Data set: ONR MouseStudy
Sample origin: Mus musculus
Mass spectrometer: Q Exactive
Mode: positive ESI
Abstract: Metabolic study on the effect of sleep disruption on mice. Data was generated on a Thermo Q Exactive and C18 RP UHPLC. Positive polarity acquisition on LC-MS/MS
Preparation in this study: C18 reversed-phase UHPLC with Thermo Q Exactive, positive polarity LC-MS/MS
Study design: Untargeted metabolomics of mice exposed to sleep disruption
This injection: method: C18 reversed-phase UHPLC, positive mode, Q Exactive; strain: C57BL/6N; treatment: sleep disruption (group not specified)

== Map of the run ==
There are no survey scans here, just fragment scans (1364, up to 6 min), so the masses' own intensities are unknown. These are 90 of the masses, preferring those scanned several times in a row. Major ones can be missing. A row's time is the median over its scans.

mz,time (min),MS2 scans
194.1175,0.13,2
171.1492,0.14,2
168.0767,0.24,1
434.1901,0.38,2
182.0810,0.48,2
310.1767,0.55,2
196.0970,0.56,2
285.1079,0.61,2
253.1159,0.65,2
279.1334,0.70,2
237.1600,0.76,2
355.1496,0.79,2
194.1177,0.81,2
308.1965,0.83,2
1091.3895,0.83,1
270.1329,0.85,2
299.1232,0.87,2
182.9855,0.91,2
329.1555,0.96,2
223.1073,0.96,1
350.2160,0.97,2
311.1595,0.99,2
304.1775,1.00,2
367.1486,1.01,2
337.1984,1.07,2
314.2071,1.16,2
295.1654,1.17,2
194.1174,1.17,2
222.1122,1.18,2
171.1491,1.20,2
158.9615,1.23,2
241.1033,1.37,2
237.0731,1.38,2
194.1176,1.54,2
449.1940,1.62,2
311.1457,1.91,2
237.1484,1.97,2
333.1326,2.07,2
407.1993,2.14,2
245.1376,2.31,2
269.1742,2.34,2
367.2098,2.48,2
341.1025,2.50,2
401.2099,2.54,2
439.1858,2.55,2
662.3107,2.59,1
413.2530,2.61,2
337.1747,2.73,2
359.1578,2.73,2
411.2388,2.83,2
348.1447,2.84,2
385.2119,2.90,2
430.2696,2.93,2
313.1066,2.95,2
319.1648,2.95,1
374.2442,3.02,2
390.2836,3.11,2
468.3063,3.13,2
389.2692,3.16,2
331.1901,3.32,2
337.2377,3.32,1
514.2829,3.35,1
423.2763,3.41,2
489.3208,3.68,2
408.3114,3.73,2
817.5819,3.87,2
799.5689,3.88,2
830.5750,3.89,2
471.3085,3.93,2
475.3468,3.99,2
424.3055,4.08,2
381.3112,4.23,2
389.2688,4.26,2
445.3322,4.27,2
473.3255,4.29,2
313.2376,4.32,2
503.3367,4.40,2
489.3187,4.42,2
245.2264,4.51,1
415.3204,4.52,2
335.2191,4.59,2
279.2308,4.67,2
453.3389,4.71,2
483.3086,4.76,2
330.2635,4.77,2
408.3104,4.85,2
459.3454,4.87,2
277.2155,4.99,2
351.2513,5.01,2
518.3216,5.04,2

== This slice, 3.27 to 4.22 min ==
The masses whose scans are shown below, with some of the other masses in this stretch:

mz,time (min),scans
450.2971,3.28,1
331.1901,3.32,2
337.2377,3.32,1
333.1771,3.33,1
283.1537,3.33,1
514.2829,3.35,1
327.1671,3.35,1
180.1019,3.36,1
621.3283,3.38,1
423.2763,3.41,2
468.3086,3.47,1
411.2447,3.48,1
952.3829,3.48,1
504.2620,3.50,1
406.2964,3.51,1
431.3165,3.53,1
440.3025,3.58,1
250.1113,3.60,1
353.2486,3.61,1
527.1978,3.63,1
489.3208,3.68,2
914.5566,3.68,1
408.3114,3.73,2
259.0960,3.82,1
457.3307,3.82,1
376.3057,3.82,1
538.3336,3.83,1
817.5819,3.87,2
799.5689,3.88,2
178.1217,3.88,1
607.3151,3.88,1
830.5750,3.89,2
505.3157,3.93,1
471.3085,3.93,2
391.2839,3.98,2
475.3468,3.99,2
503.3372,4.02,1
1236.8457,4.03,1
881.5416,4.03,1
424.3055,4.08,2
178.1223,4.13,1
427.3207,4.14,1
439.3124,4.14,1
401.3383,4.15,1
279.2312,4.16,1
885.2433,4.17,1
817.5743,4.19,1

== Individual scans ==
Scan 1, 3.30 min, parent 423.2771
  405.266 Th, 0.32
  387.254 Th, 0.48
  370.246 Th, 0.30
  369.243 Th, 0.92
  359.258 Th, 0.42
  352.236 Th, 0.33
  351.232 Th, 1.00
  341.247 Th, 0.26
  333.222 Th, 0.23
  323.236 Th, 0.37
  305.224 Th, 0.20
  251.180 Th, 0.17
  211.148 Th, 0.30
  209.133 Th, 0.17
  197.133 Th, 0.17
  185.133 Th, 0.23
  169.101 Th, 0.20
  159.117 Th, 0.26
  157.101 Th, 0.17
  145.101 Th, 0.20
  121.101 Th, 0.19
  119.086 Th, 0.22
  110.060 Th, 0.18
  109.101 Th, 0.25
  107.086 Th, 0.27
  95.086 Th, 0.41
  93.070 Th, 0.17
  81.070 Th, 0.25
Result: Neutral losses: H2O to 405.266. By mass alone: 169.101 C13H13+, 159.117 C12H15+, 157.101 C12H13+, 145.101 C11H13+, 119.086 C9H11+, 110.060 C6H8NO+, 109.101 C8H13+, 107.086 C8H11+, 95.086 C7H11+, 93.070 C7H9+, 81.070 C6H9+. Ranked ion formulas (unconfirmed): C23H40N2O3P+, score 0.19.

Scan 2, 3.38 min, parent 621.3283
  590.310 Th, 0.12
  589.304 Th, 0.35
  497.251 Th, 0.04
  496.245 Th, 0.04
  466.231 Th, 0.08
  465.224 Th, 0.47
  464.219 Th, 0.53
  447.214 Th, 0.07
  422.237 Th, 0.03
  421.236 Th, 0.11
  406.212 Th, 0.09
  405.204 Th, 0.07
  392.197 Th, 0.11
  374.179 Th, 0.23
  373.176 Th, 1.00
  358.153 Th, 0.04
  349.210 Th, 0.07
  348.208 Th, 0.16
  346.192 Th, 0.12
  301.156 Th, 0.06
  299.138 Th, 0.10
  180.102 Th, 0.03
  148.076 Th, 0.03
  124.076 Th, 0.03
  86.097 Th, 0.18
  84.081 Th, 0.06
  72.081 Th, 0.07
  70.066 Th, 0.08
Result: Ion C34H45N4O7+, likely [M+H]+ of C34H44N4O7; structure open. Likely class: Tetrapyrroles and derivatives.
Peaks:
589.304 C33H41N4O6+ (loss of CH4O)
466.231 C26H32N3O5+
465.224 C26H31N3O5+•
464.219 C26H30N3O5+
421.236 C27H33O4+
406.212 C24H28N3O3+
392.197 C23H26N3O3+
373.176 C20H25N2O5+
348.208 C22H26N3O+
346.192 C22H24N3O+
301.156 C17H21N2O3+
299.138 C17H19N2O3+
86.097 C5H12N+
84.081 C5H10N+
72.081 C4H10N+
70.066 C4H8N+
Candidates for C34H44N4O7 [M+H]+, with the chance of each:
CCC1=C(C)C(Cc2[nH]c(C=C3N=C(C=C4NC(=O)C(C)C4C(C)OC)C(C)=C3CCC(=O)O)c(CCC(=O)O)c2C)NC1=O (in silico): 0.11
other: 0.89

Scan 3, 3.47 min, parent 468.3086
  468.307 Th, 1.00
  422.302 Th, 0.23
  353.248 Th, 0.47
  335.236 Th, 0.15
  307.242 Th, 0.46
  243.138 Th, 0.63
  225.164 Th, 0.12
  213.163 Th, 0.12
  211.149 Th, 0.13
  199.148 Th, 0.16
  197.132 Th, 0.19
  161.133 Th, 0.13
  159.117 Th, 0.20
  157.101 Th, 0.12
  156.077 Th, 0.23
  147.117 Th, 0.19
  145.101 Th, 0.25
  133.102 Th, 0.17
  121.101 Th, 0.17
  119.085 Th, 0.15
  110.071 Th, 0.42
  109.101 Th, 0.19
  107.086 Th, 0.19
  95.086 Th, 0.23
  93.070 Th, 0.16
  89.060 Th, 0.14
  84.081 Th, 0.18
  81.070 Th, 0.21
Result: Best ion formula, uncertain: C24H42N3O6+. A better scan would help confirm this.
Peaks:
468.307 precursor
422.302 C23H40N3O4+ (loss of CH2O2)
353.248 C22H31N3O+•
335.236 C22H29N3+•
307.242 C23H31+
243.138 C16H19O2+
225.164 C17H21+
213.163 C16H21+
211.149 C16H19+
199.148 C15H19+
197.132 C15H17+
161.133 C12H17+
159.117 C12H15+
157.101 C12H13+
156.077 C6H10N3O2+
147.117 C11H15+
145.101 C11H13+
119.085 C9H11+
110.071 C5H8N3+
109.101 C8H13+
107.086 C8H11+
95.086 C7H11+
93.070 C7H9+
84.081 C5H10N+
81.070 C6H9+

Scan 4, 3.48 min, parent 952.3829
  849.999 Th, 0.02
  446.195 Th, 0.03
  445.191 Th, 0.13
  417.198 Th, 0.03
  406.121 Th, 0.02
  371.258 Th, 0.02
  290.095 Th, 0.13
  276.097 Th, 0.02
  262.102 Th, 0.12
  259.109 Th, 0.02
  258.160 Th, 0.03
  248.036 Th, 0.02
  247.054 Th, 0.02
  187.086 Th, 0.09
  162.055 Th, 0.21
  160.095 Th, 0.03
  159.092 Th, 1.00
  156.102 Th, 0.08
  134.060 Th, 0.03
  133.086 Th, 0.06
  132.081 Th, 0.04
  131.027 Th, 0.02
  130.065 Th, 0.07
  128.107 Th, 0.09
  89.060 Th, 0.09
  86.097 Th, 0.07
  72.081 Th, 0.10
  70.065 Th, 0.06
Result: By mass alone: 159.092 C10H11N2+, 156.102 C8H14NO2+, 130.065 C9H8N+, 89.060 C4H9O2+, 86.097 C5H12N+, 72.081 C4H10N+, 70.065 C4H8N+.

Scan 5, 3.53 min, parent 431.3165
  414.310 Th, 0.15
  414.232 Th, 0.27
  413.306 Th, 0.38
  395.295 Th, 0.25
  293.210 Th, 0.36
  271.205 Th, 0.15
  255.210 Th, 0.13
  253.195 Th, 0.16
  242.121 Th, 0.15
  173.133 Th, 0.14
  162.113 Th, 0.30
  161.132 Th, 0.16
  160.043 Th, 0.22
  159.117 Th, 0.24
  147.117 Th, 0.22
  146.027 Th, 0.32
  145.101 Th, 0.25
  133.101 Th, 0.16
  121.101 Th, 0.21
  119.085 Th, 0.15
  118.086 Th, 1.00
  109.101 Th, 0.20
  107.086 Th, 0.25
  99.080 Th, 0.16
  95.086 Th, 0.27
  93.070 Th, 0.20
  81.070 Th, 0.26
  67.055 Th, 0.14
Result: Ion C27H43O4+, likely [M+H]+ of C27H42O4; structure open.
Peaks:
413.306 C27H41O3+ (loss of H2O)
395.295 C27H39O2+ (loss of 2 H2O)
293.210 C18H29O3+
271.205 C19H27O+
255.210 C19H27+
253.195 C19H25+
173.133 C13H17+
161.132 C12H17+
159.117 C12H15+
147.117 C11H15+
145.101 C11H13+
119.085 C9H11+
109.101 C8H13+
107.086 C8H11+
99.080 C6H11O+
95.086 C7H11+
93.070 C7H9+
81.070 C6H9+
67.055 C5H7+

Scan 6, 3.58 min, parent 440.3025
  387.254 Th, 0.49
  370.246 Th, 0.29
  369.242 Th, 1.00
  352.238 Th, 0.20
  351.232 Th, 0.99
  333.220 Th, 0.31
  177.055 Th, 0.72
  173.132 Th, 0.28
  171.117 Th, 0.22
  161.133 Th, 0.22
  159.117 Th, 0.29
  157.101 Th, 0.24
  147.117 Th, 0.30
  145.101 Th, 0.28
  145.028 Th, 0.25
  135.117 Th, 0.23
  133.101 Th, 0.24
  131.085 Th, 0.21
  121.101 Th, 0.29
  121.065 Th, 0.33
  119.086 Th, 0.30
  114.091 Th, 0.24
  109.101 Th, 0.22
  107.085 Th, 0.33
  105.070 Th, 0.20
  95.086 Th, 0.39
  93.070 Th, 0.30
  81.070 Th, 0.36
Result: The ion is C24H42NO6+. Likely class: Steroids and steroid derivatives.
Peaks:
387.254 C24H35O4+ (loss of 2 H2O + NH3)
369.242 C24H33O3+
351.232 C24H31O2+
177.055 C10H9O3+
173.132 C13H17+
171.117 C13H15+
161.133 C12H17+
159.117 C12H15+
157.101 C12H13+
147.117 C11H15+
145.101 C11H13+
145.028 C9H5O2+
135.117 C10H15+
131.085 C10H11+
121.065 C8H9O+
119.086 C9H11+
109.101 C8H13+
107.085 C8H11+
105.070 C8H9+
95.086 C7H11+
93.070 C7H9+
81.070 C6H9+

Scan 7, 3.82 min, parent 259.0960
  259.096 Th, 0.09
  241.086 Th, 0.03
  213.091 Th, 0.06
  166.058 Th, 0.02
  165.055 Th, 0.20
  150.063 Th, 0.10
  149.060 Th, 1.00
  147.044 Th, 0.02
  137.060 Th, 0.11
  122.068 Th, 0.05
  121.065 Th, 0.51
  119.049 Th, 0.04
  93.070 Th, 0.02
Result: The ion is C15H15O4+. Likely class: Stilbenes.
Peaks:
259.096 precursor
213.091 C14H13O2+ (loss of CH2O2)
165.055 C9H9O3+ (loss of C6H6O)
149.060 C9H9O2+
137.060 C8H9O2+
121.065 C8H9O+
119.049 C8H7O+

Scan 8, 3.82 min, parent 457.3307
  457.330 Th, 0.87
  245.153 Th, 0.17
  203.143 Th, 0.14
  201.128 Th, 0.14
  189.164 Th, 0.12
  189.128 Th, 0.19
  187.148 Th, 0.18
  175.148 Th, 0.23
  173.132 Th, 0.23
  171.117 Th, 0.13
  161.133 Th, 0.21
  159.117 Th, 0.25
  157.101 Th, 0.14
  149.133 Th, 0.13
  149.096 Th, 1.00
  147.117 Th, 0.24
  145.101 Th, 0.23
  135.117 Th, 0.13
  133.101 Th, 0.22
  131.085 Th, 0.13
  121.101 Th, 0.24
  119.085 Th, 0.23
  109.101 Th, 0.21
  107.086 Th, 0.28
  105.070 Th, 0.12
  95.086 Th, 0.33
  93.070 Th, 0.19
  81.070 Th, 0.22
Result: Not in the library, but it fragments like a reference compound (CC1(C(=O)O)CCC2(C)CCC3(C)C(=C2C1)CC(=O)C1C2(C)CCC(=O)C(C)(C)C2CCC13C) offset by -12.0000 = -C. 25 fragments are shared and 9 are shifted. So [M+H]+ of C29H44O4. Treat the relationship as a lead only.
Peaks:
457.330 precursor
203.143 C14H19O+
189.164 C14H21+
187.148 C14H19+
175.148 C13H19+
173.132 C13H17+
171.117 C13H15+
161.133 C12H17+
159.117 C12H15+
157.101 C12H13+
149.133 C11H17+
149.096 C10H13O+
147.117 C11H15+
145.101 C11H13+
135.117 C10H15+
131.085 C10H11+
119.085 C9H11+
109.101 C8H13+
107.086 C8H11+
105.070 C8H9+
95.086 C7H11+
93.070 C7H9+
81.070 C6H9+

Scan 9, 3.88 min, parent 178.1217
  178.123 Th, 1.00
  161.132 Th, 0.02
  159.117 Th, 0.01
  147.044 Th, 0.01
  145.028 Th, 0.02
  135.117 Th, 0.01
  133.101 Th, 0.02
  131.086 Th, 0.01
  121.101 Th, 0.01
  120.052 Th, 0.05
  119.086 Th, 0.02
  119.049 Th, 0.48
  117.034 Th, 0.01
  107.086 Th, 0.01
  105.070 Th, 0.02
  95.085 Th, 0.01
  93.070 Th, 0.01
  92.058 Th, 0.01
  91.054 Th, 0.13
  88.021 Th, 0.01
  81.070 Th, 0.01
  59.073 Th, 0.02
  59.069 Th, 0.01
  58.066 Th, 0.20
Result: The ion is C11H16NO+. Likely class: Benzene and substituted derivatives.
Peaks:
178.123 precursor
119.086 C9H11+ (loss of C2H5NO)
119.049 C8H7O+ (loss of C3H9N)
91.054 C7H7+ (loss of C4H9NO)
58.066 C3H8N+
Candidates for C11H16NO [M]+, with the chance of each:
(3-formylphenyl)methyl-trimethylazanium, C[N+](C)(C)Cc1cccc(C=O)c1: 0.34
(2-formylphenyl)methyl-trimethylazanium, C[N+](C)(C)Cc1ccccc1C=O: 0.27
trimethyl(phenacyl)azanium, C[N+](C)(C)CC(=O)c1ccccc1: 0.16
(4-formylphenyl)methyl-trimethylazanium, C[N+](C)(C)Cc1ccc(C=O)cc1: 0.04
other: 0.19

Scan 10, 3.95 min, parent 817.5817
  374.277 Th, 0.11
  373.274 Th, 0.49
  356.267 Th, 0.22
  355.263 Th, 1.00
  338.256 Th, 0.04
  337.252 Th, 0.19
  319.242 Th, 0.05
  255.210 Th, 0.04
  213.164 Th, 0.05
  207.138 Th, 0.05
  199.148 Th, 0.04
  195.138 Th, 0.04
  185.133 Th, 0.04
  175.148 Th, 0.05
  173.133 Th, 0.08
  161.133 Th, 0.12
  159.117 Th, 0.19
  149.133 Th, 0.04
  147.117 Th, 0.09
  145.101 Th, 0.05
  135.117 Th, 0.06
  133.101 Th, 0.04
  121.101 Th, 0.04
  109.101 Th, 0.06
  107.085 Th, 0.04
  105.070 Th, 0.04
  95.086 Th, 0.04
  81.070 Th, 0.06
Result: The ion is C48H81O10+. Likely class: Steroids and steroid derivatives.
Peaks:
373.274 C24H37O3+
355.263 C24H35O2+
337.252 C24H33O+
319.242 C24H31+
213.164 C16H21+
207.138 C13H19O2+
199.148 C15H19+
175.148 C13H19+
173.133 C13H17+
161.133 C12H17+
159.117 C12H15+
149.133 C11H17+
147.117 C11H15+
145.101 C11H13+
135.117 C10H15+
109.101 C8H13+
95.086 C7H11+
81.070 C6H9+

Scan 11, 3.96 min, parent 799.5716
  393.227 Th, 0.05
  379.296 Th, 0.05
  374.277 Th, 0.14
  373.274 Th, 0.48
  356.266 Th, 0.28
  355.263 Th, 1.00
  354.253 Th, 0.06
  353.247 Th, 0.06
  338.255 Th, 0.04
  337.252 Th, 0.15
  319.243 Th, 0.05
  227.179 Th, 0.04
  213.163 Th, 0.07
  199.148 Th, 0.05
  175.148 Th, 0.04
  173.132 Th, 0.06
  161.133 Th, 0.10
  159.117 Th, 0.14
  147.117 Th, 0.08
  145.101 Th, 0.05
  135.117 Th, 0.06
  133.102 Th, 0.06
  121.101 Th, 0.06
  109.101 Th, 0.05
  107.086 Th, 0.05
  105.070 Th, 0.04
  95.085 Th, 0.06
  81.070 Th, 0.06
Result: The ion is C48H79O9+. Another ion of the same compound would help confirm this.
Peaks:
393.227 C22H33O6+
373.274 C24H37O3+
355.263 C24H35O2+
353.247 C24H33O2+
337.252 C24H33O+
319.243 C24H31+
213.163 C16H21+
199.148 C15H19+
173.132 C13H17+
161.133 C12H17+
159.117 C12H15+
147.117 C11H15+
145.101 C11H13+
135.117 C10H15+
109.101 C8H13+
107.086 C8H11+
95.085 C7H11+
81.070 C6H9+

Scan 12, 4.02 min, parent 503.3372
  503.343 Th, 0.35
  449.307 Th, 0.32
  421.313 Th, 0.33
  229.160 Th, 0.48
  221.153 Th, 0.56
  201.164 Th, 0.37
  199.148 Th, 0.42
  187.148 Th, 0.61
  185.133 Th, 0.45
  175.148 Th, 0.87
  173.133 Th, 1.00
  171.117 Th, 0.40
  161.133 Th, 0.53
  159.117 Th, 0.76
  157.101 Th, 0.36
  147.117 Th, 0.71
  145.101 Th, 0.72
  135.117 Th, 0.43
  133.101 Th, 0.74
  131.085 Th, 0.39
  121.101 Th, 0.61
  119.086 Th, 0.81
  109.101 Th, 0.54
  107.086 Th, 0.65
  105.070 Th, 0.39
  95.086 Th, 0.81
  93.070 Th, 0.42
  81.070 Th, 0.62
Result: [M+H]+ of C30H46O6. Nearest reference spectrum ilexgeninA, CC1CCC2(C(=O)O)CCC3(C)C(=CCC4C5(C)CCC(O)C(C)(C(=O)O)C5CCC43C)C2C1(C)O; the fit is partial, so an isomer is as likely. (Lipids and lipid-like molecules > Prenol lipids).
Peaks:
421.313 C29H41O2+
221.153 C14H21O2+
201.164 C15H21+
199.148 C15H19+
187.148 C14H19+
185.133 C14H17+
175.148 C13H19+
173.133 C13H17+
171.117 C13H15+
161.133 C12H17+
159.117 C12H15+
157.101 C12H13+
147.117 C11H15+
145.101 C11H13+
135.117 C10H15+
131.085 C10H11+
119.086 C9H11+
109.101 C8H13+
107.086 C8H11+
105.070 C8H9+
95.086 C7H11+
93.070 C7H9+
81.070 C6H9+

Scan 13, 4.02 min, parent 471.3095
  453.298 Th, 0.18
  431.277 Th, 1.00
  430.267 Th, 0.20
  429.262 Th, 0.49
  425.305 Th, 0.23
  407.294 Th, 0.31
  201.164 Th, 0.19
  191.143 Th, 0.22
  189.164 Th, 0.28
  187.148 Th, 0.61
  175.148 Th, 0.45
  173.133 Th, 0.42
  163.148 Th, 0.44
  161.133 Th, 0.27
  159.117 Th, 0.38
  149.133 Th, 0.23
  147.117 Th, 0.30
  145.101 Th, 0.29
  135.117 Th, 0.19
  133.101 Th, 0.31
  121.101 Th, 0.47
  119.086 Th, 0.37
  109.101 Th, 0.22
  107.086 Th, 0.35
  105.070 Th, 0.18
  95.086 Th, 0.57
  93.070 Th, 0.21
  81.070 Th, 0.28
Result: Ion C29H43O5+, likely [M+H]+ of C29H42O5; structure open.
Peaks:
453.298 C29H41O4+ (loss of H2O)
431.277 C26H39O5+ (loss of C3H4)
429.262 C26H37O5+ (loss of C3H6)
425.305 C28H41O3+ (loss of CH2O2)
407.294 C28H39O2+ (loss of CH2O2 + H2O)
201.164 C15H21+
191.143 C13H19O+
189.164 C14H21+
187.148 C14H19+
175.148 C13H19+
173.133 C13H17+
163.148 C12H19+
161.133 C12H17+
159.117 C12H15+
149.133 C11H17+
147.117 C11H15+
145.101 C11H13+
135.117 C10H15+
119.086 C9H11+
109.101 C8H13+
107.086 C8H11+
105.070 C8H9+
95.086 C7H11+
93.070 C7H9+
81.070 C6H9+

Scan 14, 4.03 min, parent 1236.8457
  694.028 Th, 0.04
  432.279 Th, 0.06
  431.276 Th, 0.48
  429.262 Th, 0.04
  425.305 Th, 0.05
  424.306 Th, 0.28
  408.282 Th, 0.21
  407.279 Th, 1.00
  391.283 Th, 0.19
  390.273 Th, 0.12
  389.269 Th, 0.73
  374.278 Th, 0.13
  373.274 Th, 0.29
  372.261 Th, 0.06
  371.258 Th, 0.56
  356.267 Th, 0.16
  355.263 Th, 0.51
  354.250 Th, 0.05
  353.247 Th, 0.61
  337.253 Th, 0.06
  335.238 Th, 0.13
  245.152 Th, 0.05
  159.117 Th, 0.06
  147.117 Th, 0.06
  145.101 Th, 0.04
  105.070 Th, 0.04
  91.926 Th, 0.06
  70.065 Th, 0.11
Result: By mass alone: 159.117 C12H15+, 147.117 C11H15+, 70.065 C4H8N+.

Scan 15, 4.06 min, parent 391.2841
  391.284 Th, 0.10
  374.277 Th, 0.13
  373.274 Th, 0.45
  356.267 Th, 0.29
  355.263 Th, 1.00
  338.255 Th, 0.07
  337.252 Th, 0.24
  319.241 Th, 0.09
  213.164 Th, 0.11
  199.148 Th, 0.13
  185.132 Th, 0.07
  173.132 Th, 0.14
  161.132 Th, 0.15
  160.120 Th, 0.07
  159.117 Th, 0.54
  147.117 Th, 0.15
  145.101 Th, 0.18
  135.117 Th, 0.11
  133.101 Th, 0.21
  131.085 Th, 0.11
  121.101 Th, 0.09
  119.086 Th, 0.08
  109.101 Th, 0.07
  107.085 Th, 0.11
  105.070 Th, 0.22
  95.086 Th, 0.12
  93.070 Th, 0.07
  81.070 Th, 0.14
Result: The ion is C24H39O4+. Likely class: Steroids and steroid derivatives.
Peaks:
391.284 precursor
373.274 C24H37O3+ (loss of H2O)
355.263 C24H35O2+ (loss of 2 H2O)
337.252 C24H33O+ (loss of 3 H2O)
319.241 C24H31+
213.164 C16H21+
199.148 C15H19+
185.132 C14H17+
173.132 C13H17+
161.132 C12H17+
159.117 C12H15+
147.117 C11H15+
145.101 C11H13+
135.117 C10H15+
131.085 C10H11+
119.086 C9H11+
109.101 C8H13+
107.085 C8H11+
105.070 C8H9+
95.086 C7H11+
93.070 C7H9+
81.070 C6H9+

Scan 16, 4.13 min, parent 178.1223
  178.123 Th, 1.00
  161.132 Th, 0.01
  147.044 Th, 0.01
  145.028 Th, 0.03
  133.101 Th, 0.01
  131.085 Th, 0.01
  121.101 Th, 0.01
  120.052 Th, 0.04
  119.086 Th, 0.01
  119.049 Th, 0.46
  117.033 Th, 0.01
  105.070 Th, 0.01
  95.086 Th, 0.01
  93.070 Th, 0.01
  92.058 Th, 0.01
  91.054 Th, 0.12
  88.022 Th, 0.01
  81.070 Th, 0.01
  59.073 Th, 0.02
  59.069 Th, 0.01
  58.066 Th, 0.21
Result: The ion is C11H16NO+. Likely class: Benzene and substituted derivatives.
Peaks:
178.123 precursor
119.049 C8H7O+ (loss of C3H9N)
91.054 C7H7+ (loss of C4H9NO)
58.066 C3H8N+
Candidates for C11H16NO [M]+, with the chance of each:
(3-formylphenyl)methyl-trimethylazanium, C[N+](C)(C)Cc1cccc(C=O)c1: 0.34
(2-formylphenyl)methyl-trimethylazanium, C[N+](C)(C)Cc1ccccc1C=O: 0.27
trimethyl(phenacyl)azanium, C[N+](C)(C)CC(=O)c1ccccc1: 0.16
(4-formylphenyl)methyl-trimethylazanium, C[N+](C)(C)Cc1ccc(C=O)cc1: 0.04
other: 0.19

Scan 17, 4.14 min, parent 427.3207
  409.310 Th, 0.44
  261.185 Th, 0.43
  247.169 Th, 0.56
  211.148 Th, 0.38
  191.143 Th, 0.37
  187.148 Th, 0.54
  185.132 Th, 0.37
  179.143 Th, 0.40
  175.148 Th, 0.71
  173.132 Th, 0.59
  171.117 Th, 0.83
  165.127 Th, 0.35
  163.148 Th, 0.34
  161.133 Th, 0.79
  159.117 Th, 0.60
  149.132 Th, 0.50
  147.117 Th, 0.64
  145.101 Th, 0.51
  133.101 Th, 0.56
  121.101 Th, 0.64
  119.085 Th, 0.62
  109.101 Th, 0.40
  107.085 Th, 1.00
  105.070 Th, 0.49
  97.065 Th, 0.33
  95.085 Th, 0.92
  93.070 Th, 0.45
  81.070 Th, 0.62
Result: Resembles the [M+H-H2O]+ spectrum of 9-acetyl-17-hydroxy-10,14-dimethyl-20-oxahexacyclo[11.9.0.0<2,10>.0<4,9>.0<14, 19>.0<19,21>]docosane (CC(=O)C12CCCCC1CC1C3CC4OC45CC(O)CCC5(C)C3CCC12C, m/z 369.2788); the precursor differs by +C3H6O. 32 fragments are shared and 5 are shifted. That gives C28H43O3+. Treat the relationship as a lead only.
Peaks:
409.310 C28H41O2+ (loss of H2O)
261.185 C17H25O2+
247.169 C16H23O2+
211.148 C16H19+
191.143 C13H19O+
187.148 C14H19+
185.132 C14H17+
179.143 C12H19O+
175.148 C13H19+
173.132 C13H17+
171.117 C13H15+
165.127 C11H17O+
161.133 C12H17+
159.117 C12H15+
149.132 C11H17+
147.117 C11H15+
145.101 C11H13+
119.085 C9H11+
109.101 C8H13+
107.085 C8H11+
105.070 C8H9+
95.085 C7H11+
93.070 C7H9+
81.070 C6H9+

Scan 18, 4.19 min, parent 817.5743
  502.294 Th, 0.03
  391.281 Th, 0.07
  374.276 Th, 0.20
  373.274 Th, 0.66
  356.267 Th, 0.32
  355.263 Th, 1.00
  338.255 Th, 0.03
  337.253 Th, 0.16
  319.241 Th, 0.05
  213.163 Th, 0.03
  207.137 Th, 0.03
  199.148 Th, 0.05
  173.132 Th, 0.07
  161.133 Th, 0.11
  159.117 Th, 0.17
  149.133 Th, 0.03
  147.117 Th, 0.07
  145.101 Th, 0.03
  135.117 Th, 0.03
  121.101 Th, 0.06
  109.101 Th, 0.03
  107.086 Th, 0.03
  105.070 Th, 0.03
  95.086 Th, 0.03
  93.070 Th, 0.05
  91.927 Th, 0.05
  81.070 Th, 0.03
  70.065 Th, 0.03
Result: By mass alone: 173.132 C13H17+, 161.133 C12H17+, 159.117 C12H15+, 147.117 C11H15+, 93.070 C7H9+.

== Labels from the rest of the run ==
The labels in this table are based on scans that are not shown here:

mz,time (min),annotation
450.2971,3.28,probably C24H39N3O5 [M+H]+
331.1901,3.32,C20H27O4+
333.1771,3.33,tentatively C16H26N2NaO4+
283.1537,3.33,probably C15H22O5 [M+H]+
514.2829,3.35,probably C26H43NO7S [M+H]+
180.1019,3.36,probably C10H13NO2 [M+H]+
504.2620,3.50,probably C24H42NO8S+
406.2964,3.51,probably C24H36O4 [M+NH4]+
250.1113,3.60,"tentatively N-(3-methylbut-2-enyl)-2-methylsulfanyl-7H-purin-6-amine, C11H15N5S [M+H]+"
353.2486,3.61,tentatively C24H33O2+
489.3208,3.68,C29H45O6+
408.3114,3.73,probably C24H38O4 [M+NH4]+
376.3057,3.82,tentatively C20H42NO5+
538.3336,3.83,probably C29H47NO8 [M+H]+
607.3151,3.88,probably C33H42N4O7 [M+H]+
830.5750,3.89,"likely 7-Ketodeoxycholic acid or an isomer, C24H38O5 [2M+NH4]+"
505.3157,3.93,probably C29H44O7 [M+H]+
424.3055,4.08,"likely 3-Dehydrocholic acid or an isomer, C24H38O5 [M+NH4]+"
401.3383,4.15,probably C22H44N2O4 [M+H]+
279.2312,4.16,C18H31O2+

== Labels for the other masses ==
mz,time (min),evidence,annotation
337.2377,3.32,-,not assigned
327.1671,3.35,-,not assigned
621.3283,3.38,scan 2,probably C34H44N4O7 [M+H]+
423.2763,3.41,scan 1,not assigned
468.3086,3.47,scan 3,tentatively C24H42N3O6+
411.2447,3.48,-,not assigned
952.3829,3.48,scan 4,not assigned
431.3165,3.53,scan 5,probably C27H42O4 [M+H]+
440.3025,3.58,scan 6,C24H42NO6+
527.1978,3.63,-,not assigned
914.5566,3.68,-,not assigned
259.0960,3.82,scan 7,C15H15O4+
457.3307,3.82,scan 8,probably C29H44O4 [M+H]+
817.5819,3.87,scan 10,C48H81O10+
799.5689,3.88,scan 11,probably C48H79O9+
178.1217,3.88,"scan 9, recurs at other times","C11H16NO+ (perhaps background, or a peak's tail)"
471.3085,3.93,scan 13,probably C29H42O5 [M+H]+
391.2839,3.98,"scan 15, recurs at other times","C24H39O4+ (perhaps background, or a peak's tail)"
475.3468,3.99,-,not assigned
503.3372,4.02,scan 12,"tentatively ilexgeninA or an isomer, C30H46O6 [M+H]+"
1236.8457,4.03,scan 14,not assigned
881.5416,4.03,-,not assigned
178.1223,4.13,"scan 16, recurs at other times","C11H16NO+ (perhaps background, or a peak's tail)"
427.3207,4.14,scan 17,C28H43O3+
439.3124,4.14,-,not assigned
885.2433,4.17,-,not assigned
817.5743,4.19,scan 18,not assigned